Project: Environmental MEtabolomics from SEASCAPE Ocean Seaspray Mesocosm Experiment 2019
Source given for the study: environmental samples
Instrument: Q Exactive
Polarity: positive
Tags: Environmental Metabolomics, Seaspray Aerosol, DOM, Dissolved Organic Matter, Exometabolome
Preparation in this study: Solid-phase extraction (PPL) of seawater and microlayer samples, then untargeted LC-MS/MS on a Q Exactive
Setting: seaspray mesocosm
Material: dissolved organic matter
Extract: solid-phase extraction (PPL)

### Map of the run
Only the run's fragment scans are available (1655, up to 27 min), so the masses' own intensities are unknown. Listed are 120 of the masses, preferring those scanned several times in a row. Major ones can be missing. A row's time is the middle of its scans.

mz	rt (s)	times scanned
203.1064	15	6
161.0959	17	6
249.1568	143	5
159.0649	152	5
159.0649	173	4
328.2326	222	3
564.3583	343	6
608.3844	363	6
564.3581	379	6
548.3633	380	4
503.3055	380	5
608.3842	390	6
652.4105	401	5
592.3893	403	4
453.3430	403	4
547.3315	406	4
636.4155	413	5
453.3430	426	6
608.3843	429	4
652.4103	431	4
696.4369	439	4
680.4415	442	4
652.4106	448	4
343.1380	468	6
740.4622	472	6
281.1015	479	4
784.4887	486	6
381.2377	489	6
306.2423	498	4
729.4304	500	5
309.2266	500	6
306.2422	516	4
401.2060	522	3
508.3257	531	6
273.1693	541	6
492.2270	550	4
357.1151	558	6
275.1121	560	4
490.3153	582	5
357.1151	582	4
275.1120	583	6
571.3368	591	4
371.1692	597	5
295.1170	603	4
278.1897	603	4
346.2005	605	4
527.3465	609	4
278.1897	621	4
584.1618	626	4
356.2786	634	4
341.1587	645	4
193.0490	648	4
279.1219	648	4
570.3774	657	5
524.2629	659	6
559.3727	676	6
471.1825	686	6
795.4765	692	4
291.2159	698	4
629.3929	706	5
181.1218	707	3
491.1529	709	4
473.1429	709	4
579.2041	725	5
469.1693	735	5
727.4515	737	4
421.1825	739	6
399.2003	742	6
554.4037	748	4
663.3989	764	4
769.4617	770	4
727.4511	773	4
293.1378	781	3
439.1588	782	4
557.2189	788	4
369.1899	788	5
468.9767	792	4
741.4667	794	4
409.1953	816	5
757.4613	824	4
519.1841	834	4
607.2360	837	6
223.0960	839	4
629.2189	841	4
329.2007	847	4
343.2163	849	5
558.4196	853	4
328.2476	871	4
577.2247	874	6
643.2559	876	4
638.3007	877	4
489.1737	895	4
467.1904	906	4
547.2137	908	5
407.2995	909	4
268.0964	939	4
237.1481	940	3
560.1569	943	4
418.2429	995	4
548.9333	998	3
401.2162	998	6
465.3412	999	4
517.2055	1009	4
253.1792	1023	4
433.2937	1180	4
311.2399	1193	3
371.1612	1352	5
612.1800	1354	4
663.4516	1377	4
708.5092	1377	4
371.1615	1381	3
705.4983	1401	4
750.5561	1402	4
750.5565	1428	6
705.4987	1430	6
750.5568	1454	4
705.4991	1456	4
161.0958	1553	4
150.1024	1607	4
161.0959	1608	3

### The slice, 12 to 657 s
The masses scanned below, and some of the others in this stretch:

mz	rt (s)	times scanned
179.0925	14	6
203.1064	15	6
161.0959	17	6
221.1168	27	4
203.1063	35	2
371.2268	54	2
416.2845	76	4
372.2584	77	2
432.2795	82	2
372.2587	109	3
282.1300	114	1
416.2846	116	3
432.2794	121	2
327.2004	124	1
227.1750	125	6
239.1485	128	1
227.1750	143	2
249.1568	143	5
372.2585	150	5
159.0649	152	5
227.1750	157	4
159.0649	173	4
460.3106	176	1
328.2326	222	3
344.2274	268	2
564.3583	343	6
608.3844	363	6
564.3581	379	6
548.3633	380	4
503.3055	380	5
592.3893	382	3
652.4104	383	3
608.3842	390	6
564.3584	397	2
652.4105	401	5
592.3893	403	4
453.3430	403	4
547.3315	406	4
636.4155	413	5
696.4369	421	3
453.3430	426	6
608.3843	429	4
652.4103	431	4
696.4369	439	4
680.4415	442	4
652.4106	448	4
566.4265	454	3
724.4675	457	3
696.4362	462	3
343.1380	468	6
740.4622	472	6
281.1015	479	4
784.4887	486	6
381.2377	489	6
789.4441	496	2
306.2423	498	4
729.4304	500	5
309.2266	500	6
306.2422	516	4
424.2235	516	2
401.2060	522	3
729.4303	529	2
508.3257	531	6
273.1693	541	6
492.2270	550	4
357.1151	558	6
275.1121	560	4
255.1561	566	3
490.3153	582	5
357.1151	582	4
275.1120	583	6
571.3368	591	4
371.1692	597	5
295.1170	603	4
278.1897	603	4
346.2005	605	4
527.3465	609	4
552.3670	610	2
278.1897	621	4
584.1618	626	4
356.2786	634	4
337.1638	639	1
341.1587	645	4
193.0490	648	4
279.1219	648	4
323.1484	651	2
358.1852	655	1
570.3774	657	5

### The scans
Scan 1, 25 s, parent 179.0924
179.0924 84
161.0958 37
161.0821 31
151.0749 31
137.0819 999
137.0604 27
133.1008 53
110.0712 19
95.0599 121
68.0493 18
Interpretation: Composition C8H11N4O+; not identified further.
Fragment ions:
  m/z 179.0924 C8H11N4O+ (precursor)
  m/z 137.0819 C6H9N4+ loss of C2H2O
  m/z 95.0599 C5H7N2+ loss of C3H4N2O

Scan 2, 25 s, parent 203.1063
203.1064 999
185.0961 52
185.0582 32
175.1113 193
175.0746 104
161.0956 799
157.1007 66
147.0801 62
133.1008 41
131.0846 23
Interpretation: Composition C13H15O2+; not identified further.
Fragment ions:
  m/z 203.1064 C13H15O2+ (precursor)
  m/z 185.0961 C13H13O+ loss of H2O
  m/z 175.1113 C12H15O+ loss of CO
  m/z 175.0746 C11H11O2+ loss of C2H4
  m/z 161.0956 C11H13O+ loss of C2H2O
  m/z 157.1007 C12H13+ loss of CH2O2
  m/z 147.0801 C10H11O+ loss of C3H4O
  m/z 133.1008 C10H13+ loss of C3H2O2

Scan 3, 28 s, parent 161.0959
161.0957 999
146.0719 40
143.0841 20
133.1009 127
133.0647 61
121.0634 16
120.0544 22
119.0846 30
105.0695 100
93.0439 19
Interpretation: Composition C11H13O+; not identified further. May be an in-source fragment.
Fragment ions:
  m/z 161.0957 C11H13O+ (precursor)
  m/z 146.0719 C10H10O+•
  m/z 133.1009 C10H13+ loss of CO
  m/z 133.0647 C9H9O+ loss of C2H4
  m/z 119.0846 C9H11+ loss of C2H2O
  m/z 105.0695 C8H9+ loss of C3H4O

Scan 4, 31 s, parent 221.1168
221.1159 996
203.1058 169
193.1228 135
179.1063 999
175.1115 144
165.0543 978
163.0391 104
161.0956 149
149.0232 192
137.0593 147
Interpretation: Composition C13H17O3+; not identified further.
Fragment ions:
  m/z 221.1159 C13H17O3+ (precursor)
  m/z 203.1058 C13H15O2+ loss of H2O
  m/z 179.1063 C11H15O2+ loss of C2H2O
  m/z 175.1115 C12H15O+ loss of CH2O2
  m/z 165.0543 C9H9O3+ loss of C4H8
  m/z 163.0391 C9H7O3+ loss of C4H10
  m/z 161.0956 C11H13O+ loss of C2H4O2
  m/z 149.0232 C8H5O3+ loss of C5H12
  m/z 137.0593 C8H9O2+ loss of C5H8O

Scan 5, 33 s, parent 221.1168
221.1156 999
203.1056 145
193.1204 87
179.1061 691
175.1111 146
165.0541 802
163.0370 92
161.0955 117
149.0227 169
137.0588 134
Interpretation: Composition C13H17O3+; not identified further.
Fragment ions:
  m/z 221.1156 C13H17O3+ (precursor)
  m/z 203.1056 C13H15O2+ loss of H2O
  m/z 179.1061 C11H15O2+ loss of C2H2O
  m/z 175.1111 C12H15O+ loss of CH2O2
  m/z 165.0541 C9H9O3+ loss of C4H8
  m/z 161.0955 C11H13O+ loss of C2H4O2
  m/z 149.0227 C8H5O3+ loss of C5H12
  m/z 137.0588 C8H9O2+ loss of C5H8O

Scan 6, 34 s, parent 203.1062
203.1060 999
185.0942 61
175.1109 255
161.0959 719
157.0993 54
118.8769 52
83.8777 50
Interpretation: Composition C13H15O2+; not identified further.
Fragment ions:
  m/z 203.1060 C13H15O2+ (precursor)
  m/z 175.1109 C12H15O+ loss of CO
  m/z 161.0959 C11H13O+ loss of C2H2O

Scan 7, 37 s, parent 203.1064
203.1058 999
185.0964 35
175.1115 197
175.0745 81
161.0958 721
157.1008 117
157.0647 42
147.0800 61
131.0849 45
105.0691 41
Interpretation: Composition C13H15O2+; not identified further.
Fragment ions:
  m/z 203.1058 C13H15O2+ (precursor)
  m/z 185.0964 C13H13O+ loss of H2O
  m/z 175.1115 C12H15O+ loss of CO
  m/z 175.0745 C11H11O2+ loss of C2H4
  m/z 161.0958 C11H13O+ loss of C2H2O
  m/z 157.1008 C12H13+ loss of CH2O2
  m/z 157.0647 C11H9O+ loss of C2H6O
  m/z 147.0800 C10H11O+ loss of C3H4O
  m/z 131.0849 C10H11+ loss of C3H4O2
  m/z 105.0691 C8H9+ loss of C5H6O2

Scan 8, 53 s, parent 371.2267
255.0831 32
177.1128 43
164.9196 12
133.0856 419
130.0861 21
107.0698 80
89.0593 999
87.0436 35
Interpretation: [M+H]+ of C16H34O9: Octaethylene glycol, OCCOCCOCCOCCOCCOCCOCCOCCO, or an isomer much like it. Class: Organooxygen compounds.
Fragment ions:
  m/z 133.0856 C6H13O3+
  m/z 107.0698 C4H11O3+
  m/z 89.0593 C4H9O2+
Structure candidates for C16H34O9 [M+H]+, most likely first:
  0.46 Octaethylene glycol, OCCOCCOCCOCCOCCOCCOCCOCCO
  0.54 none of these

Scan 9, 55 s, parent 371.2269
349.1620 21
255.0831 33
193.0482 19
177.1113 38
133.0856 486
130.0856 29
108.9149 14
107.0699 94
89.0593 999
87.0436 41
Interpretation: [M+H]+ of C16H34O9: Octaethylene glycol, OCCOCCOCCOCCOCCOCCOCCOCCO, or an isomer much like it. Class: Organooxygen compounds.
Fragment ions:
  m/z 133.0856 C6H13O3+
  m/z 107.0699 C4H11O3+
  m/z 89.0593 C4H9O2+
  m/z 87.0436 C4H7O2+
Structure candidates for C16H34O9 [M+H]+, most likely first:
  0.46 Octaethylene glycol, OCCOCCOCCOCCOCCOCCOCCOCCO
  0.54 none of these

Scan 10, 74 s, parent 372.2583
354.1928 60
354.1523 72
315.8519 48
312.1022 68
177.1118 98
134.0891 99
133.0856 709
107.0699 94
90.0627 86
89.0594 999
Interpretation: Ion C16H38NO8+, likely [M+NH4]+ of C16H34O8; structure open.
Fragment ions:
  m/z 177.1118 C8H17O4+
  m/z 133.0856 C6H13O3+
  m/z 107.0699 C4H11O3+
  m/z 89.0594 C4H9O2+

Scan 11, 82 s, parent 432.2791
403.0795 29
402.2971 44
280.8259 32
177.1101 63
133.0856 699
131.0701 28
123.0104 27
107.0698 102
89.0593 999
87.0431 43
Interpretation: [M+NH4]+ of C18H38O10, probably Nonaethylene glycol, OCCOCCOCCOCCOCCOCCOCCOCCOCCO. Class: Organooxygen compounds.
Fragment ions:
  m/z 133.0856 C6H13O3+ (*CCOCCOCCO)
  m/z 107.0698 C4H11O3+ (*OCCOCCO)
  m/z 89.0593 C4H9O2+ (*CCOCCO)
  m/z 87.0431 C4H7O2+
Structure candidates for C18H38O10 [M+NH4]+, most likely first:
  0.84 Nonaethylene glycol, OCCOCCOCCOCCOCCOCCOCCOCCOCCO
  0.16 none of these

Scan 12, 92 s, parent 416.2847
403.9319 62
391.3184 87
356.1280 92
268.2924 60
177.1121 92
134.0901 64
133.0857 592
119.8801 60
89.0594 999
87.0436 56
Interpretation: Ion C18H42NO9+, likely [M+NH4]+ of C18H38O9; structure open. This scan alone may not settle the call.
Fragment ions:
  m/z 177.1121 C8H17O4+
  m/z 133.0857 C6H13O3+
  m/z 89.0594 C4H9O2+
  m/z 87.0436 C4H7O2+
Structure candidates for C18H38O9 [M+NH4]+, most likely first:
  0.30 3,6,9,12,15,18,21,24-octaoxahexacosan-1-ol, CCOCCOCCOCCOCCOCCOCCOCCOCCO
  0.70 none of these

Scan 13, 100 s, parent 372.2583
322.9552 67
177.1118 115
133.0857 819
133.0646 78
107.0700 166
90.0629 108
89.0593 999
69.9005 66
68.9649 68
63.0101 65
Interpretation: Ion C16H38NO8+, likely [M+NH4]+ of C16H34O8; structure open.
Fragment ions:
  m/z 177.1118 C8H17O4+
  m/z 133.0857 C6H13O3+
  m/z 133.0646 C9H9O+
  m/z 107.0700 C4H11O3+
  m/z 89.0593 C4H9O2+

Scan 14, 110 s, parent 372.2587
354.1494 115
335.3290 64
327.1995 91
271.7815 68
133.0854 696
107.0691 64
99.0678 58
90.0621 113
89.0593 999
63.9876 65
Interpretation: Ion C16H38NO8+, likely [M+NH4]+ of C16H34O8; structure open. This scan alone may not settle the call.
Fragment ions:
  m/z 327.1995 C14H31O8+ loss of C2H7N
  m/z 133.0854 C6H13O3+
  m/z 107.0691 C4H11O3+
  m/z 89.0593 C4H9O2+
Structure candidates for C16H34O8 [M+NH4]+, most likely first:
  0.10 CCOCCOCCOCCOCCOCCOCCOCCO
  0.90 none of these

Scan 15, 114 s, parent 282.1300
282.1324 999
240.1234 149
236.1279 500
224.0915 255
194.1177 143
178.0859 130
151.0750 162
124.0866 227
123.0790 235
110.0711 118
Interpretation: Ion formula probably C14H20NO5+.
Fragment ions:
  m/z 282.1324 C14H20NO5+ (precursor)
  m/z 240.1234 C12H18NO4+ loss of C2H2O
  m/z 236.1279 C13H18NO3+ loss of CH2O2
  m/z 224.0915 C11H14NO4+ loss of C3H6O
  m/z 194.1177 C11H16NO2+ loss of C3H4O3
  m/z 178.0859 C10H12NO2+ loss of C4H8O3
  m/z 151.0750 C9H11O2+ loss of C5H9NO3

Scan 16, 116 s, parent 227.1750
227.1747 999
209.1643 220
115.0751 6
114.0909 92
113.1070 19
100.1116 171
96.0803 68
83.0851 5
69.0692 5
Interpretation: Composition C12H23N2O2+; not identified further.
Fragment ions:
  m/z 227.1747 C12H23N2O2+ (precursor)
  m/z 209.1643 C12H21N2O+ loss of H2O
  m/z 114.0909 C6H12NO+ loss of C6H11NO
  m/z 113.1070 C6H13N2+ loss of C6H10O2
  m/z 100.1116 C6H14N+ loss of C6H9NO2
  m/z 96.0803 C6H10N+ loss of C6H13NO2

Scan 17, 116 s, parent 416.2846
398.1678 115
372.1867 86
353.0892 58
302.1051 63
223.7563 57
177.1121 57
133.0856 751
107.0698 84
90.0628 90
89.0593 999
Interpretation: Ion C18H42NO9+, likely [M+NH4]+ of C18H38O9; structure open.
Fragment ions:
  m/z 177.1121 C8H17O4+
  m/z 133.0856 C6H13O3+
  m/z 107.0698 C4H11O3+
  m/z 89.0593 C4H9O2+
Structure candidates for C18H38O9 [M+NH4]+, most likely first:
  0.22 3,6,9,12,15,18,21,24-octaoxahexacosan-1-ol, CCOCCOCCOCCOCCOCCOCCOCCOCCO
  0.11 OCCOCCOCCOCCCCOCCOCCOCCOCCO
  0.67 none of these

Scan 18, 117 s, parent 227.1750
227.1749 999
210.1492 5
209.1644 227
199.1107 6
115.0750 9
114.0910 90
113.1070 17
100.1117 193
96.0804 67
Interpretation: Ion C12H23N2O2+, likely [M+H]+ of C12H22N2O2; structure open.
Fragment ions:
  m/z 227.1749 C12H23N2O2+ (precursor)
  m/z 209.1644 C12H21N2O+ loss of H2O
  m/z 114.0910 C6H12NO+ loss of C6H11NO
  m/z 113.1070 C6H13N2+ loss of C6H10O2
  m/z 100.1117 C6H14N+ loss of C6H9NO2
  m/z 96.0804 C6H10N+ loss of C6H13NO2
Structure candidates for C12H22N2O2 [M+H]+, most likely first:
  0.42 1,8-diazacyclotetradeca-7,14-diene-7,14-diol, OC1=NCCCCCC(O)=NCCCCC1
  0.11 1,8-diazacyclotetradecane-2,7-dione, O=C1CCCCC(=O)NCCCCCCN1
  0.06 6-(3,4,5,6-tetrahydro-2H-azepin-7-ylamino)hexanoic acid, O=C(O)CCCCCNC1=NCCCCC1
  0.41 none of these

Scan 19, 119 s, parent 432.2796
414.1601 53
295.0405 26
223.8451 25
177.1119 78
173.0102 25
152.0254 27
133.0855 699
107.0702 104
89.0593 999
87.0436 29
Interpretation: [M+NH4]+ of C18H38O10, probably Nonaethylene glycol, OCCOCCOCCOCCOCCOCCOCCOCCOCCO.
Fragment ions:
  m/z 177.1119 C8H17O4+ (*CCOCCOCCOCCO)
  m/z 133.0855 C6H13O3+ (*CCOCCOCCO)
  m/z 107.0702 C4H11O3+ (*OCCOCCO)
  m/z 89.0593 C4H9O2+ (*CCOCCO)
Structure candidates for C18H38O10 [M+NH4]+, most likely first:
  0.85 Nonaethylene glycol, OCCOCCOCCOCCOCCOCCOCCOCCOCCO
  0.15 none of these

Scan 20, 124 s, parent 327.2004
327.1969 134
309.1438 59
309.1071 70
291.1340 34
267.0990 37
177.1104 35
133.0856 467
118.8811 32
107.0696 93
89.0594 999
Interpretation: [M+H]+ of C14H30O8; best candidate, uncertain: heptaethylene glycol, OCCOCCOCCOCCOCCOCCOCCO. This ion alone may not settle the call.
Fragment ions:
  m/z 327.1969 C14H31O8+ (precursor)
  m/z 133.0856 C6H13O3+ loss of C8H18O5
  m/z 107.0696 C4H11O3+
  m/z 89.0594 C4H9O2+

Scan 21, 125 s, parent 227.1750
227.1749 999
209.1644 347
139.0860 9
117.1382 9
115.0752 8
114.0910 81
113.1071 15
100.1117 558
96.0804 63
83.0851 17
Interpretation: Composition C12H23N2O2+; not identified further.
Fragment ions:
  m/z 227.1749 C12H23N2O2+ (precursor)
  m/z 209.1644 C12H21N2O+ loss of H2O
  m/z 114.0910 C6H12NO+ loss of C6H11NO
  m/z 100.1117 C6H14N+ loss of C6H9NO2
  m/z 96.0804 C6H10N+ loss of C6H13NO2

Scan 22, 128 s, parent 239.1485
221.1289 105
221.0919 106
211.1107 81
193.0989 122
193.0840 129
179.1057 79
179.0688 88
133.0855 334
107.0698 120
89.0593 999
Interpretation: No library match. Candidate ion formulas, none certain: C10H23O6+, score 0.46. By mass alone: 133.0855 C6H13O3+, 107.0698 C4H11O3+, 89.0593 C4H9O2+.

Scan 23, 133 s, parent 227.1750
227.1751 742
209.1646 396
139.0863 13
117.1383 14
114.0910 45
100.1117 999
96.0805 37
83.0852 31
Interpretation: Composition C12H23N2O2+; not identified further.
Fragment ions:
  m/z 227.1751 C12H23N2O2+ (precursor)
  m/z 209.1646 C12H21N2O+ loss of H2O
  m/z 114.0910 C6H12NO+ loss of C6H11NO
  m/z 100.1117 C6H14N+ loss of C6H9NO2

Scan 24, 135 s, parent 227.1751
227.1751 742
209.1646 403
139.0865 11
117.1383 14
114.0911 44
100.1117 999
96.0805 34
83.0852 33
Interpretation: Composition C12H23N2O2+; not identified further.
Fragment ions:
  m/z 227.1751 C12H23N2O2+ (precursor)
  m/z 209.1646 C12H21N2O+ loss of H2O
  m/z 114.0911 C6H12NO+ loss of C6H11NO
  m/z 100.1117 C6H14N+ loss of C6H9NO2

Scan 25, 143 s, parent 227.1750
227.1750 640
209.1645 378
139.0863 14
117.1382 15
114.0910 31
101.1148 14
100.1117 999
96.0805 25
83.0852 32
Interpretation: Composition C12H23N2O2+; not identified further.
Fragment ions:
  m/z 227.1750 C12H23N2O2+ (precursor)
  m/z 209.1645 C12H21N2O+ loss of H2O
  m/z 100.1117 C6H14N+ loss of C6H9NO2

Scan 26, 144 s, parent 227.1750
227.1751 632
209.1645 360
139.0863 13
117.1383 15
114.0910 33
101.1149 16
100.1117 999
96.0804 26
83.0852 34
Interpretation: Composition C12H23N2O2+; not identified further.
Fragment ions:
  m/z 227.1751 C12H23N2O2+ (precursor)
  m/z 209.1645 C12H21N2O+ loss of H2O
  m/z 100.1117 C6H14N+ loss of C6H9NO2

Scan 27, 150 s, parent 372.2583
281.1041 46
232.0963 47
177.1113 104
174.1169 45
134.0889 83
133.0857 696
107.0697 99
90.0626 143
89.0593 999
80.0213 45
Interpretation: Ion C16H38NO8+, likely [M+NH4]+ of C16H34O8; structure open.
Fragment ions:
  m/z 177.1113 C8H17O4+
  m/z 133.0857 C6H13O3+
  m/z 107.0697 C4H11O3+
  m/z 89.0593 C4H9O2+

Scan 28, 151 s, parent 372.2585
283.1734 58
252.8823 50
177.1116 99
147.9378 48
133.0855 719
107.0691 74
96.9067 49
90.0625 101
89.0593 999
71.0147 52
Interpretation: Ion C16H38NO8+, likely [M+NH4]+ of C16H34O8; structure open.
Fragment ions:
  m/z 283.1734 C12H27O7+ loss of C4H11NO
  m/z 177.1116 C8H17O4+
  m/z 133.0855 C6H13O3+
  m/z 107.0691 C4H11O3+
  m/z 89.0593 C4H9O2+

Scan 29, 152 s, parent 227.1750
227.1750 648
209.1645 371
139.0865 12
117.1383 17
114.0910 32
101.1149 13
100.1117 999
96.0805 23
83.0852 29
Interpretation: Composition C12H23N2O2+; not identified further.
Fragment ions:
  m/z 227.1750 C12H23N2O2+ (precursor)
  m/z 209.1645 C12H21N2O+ loss of H2O
  m/z 100.1117 C6H14N+ loss of C6H9NO2

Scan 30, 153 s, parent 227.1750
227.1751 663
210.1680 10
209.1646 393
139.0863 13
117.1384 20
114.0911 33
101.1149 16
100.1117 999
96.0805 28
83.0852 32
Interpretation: Composition C12H23N2O2+; not identified further.
Fragment ions:
  m/z 227.1751 C12H23N2O2+ (precursor)
  m/z 209.1646 C12H21N2O+ loss of H2O
  m/z 100.1117 C6H14N+ loss of C6H9NO2

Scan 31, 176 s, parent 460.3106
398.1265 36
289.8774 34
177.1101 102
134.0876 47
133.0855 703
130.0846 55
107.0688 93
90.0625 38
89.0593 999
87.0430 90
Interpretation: Ion C20H46NO10+, likely [M+NH4]+ of C20H42O10; structure open. This scan alone may not settle the call.
Fragment ions:
  m/z 133.0855 C6H13O3+
  m/z 89.0593 C4H9O2+
  m/z 87.0430 C4H7O2+
Structure candidates for C20H42O10 [M+NH4]+, most likely first:
  0.44 PEG-10EO, CCOCCOCCOCCOCCOCCOCCOCCOCCOCCO
  0.56 none of these

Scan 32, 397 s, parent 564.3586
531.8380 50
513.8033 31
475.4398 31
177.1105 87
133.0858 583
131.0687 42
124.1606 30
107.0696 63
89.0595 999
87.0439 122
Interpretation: Ion formula probably C24H54NO13+. This ion alone may not settle the call.
Fragment ions:
  m/z 133.0858 C6H13O3+
  m/z 107.0696 C4H11O3+
  m/z 89.0595 C4H9O2+
  m/z 87.0439 C4H7O2+

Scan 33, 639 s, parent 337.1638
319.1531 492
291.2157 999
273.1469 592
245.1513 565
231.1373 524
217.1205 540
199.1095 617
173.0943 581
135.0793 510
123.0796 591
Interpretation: Composition C18H25O6+; not identified further. Class: Prenol lipids.
Fragment ions:
  m/z 319.1531 C18H23O5+ loss of H2O
  m/z 273.1469 C17H21O3+ loss of CH2O2 + H2O
  m/z 231.1373 C15H19O2+ loss of C3H6O4
  m/z 135.0793 C9H11O+
  m/z 123.0796 C8H11O+

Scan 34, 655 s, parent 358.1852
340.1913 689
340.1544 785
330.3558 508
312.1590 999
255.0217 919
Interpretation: Ion formula probably C17H28NO7+. This ion alone may not settle the call.

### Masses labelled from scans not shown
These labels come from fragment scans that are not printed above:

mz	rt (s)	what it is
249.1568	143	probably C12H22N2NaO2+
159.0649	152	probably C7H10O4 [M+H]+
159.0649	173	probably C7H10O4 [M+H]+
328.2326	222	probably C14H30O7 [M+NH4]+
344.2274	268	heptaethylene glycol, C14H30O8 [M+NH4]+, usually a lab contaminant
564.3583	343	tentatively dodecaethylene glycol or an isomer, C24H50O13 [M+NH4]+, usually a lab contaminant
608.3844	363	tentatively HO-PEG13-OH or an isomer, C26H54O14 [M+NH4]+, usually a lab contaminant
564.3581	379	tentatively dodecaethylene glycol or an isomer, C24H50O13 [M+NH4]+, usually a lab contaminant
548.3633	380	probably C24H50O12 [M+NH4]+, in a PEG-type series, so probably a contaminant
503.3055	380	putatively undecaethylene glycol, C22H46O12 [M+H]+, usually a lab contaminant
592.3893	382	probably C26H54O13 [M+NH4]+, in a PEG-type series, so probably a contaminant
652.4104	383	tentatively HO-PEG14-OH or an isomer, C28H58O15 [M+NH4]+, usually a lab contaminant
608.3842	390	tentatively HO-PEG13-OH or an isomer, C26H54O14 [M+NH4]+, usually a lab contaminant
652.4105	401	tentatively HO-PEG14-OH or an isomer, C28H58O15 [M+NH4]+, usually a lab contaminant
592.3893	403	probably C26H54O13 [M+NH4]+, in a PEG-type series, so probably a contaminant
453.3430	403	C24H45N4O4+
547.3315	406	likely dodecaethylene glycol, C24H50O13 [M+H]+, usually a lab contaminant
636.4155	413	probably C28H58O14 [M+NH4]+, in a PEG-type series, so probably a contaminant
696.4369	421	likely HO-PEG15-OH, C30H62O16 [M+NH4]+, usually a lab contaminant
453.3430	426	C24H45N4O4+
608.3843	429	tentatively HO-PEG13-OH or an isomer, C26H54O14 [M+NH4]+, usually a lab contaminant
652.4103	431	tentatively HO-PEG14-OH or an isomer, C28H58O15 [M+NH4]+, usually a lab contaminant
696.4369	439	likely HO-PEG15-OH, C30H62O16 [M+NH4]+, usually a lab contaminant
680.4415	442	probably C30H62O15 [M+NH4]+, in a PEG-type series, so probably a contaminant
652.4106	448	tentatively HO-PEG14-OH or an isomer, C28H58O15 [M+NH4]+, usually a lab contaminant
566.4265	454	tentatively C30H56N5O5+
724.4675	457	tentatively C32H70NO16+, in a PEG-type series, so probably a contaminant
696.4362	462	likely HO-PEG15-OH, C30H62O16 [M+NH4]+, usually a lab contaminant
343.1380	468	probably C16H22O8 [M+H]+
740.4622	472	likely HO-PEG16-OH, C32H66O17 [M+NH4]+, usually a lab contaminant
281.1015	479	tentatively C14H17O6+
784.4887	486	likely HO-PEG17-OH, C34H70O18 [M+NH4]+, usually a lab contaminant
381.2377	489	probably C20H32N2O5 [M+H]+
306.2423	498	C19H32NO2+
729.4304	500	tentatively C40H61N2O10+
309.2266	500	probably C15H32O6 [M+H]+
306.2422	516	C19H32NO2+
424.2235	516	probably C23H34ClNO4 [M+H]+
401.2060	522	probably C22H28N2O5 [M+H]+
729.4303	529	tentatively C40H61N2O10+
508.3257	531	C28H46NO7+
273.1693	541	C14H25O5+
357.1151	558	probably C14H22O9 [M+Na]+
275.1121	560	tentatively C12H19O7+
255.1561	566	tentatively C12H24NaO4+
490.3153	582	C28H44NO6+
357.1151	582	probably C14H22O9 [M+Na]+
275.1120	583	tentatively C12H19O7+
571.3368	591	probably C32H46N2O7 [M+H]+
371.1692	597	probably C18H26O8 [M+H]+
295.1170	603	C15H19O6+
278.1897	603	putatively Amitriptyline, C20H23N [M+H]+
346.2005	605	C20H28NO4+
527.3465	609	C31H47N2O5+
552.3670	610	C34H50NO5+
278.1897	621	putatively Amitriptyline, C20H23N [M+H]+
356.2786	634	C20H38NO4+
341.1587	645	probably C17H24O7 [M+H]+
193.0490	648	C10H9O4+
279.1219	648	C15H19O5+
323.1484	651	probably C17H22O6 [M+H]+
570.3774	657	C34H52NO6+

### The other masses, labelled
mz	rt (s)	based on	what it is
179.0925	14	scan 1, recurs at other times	C8H11N4O+ (perhaps background, or a peak's tail)
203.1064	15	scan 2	C13H15O2+
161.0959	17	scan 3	C11H13O+
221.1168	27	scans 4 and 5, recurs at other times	C13H17O3+ (perhaps background, or a peak's tail)
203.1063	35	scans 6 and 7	C13H15O2+
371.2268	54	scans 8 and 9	Octaethylene glycol or an isomer, C16H34O9 [M+H]+, usually a lab contaminant
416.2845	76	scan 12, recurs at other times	probably C18H38O9 [M+NH4]+ (perhaps background, or a peak's tail)
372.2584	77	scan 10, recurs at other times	probably C16H34O8 [M+NH4]+ (perhaps background, or a peak's tail)
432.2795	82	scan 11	likely Nonaethylene glycol, C18H38O10 [M+NH4]+, usually a lab contaminant
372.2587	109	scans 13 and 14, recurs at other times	probably C16H34O8 [M+NH4]+ (perhaps background, or a peak's tail)
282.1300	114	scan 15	tentatively C14H20NO5+
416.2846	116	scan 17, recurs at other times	probably C18H38O9 [M+NH4]+ (perhaps background, or a peak's tail)
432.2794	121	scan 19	likely Nonaethylene glycol, C18H38O10 [M+NH4]+, usually a lab contaminant
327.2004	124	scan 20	tentatively heptaethylene glycol, C14H30O8 [M+H]+, usually a lab contaminant
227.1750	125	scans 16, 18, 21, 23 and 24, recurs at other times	probably C12H22N2O2 [M+H]+ (perhaps background, or a peak's tail)
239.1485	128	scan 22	unassigned
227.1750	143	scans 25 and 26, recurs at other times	C12H23N2O2+ (perhaps background, or a peak's tail)
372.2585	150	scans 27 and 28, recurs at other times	probably C16H34O8 [M+NH4]+ (perhaps background, or a peak's tail)
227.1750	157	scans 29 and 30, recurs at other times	C12H23N2O2+ (perhaps background, or a peak's tail)
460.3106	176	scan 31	probably C20H42O10 [M+NH4]+
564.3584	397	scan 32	tentatively C24H54NO13+, in a PEG-type series, so probably a contaminant
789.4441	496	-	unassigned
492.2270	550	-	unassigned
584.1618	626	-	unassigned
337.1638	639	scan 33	C18H25O6+
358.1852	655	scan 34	tentatively C17H28NO7+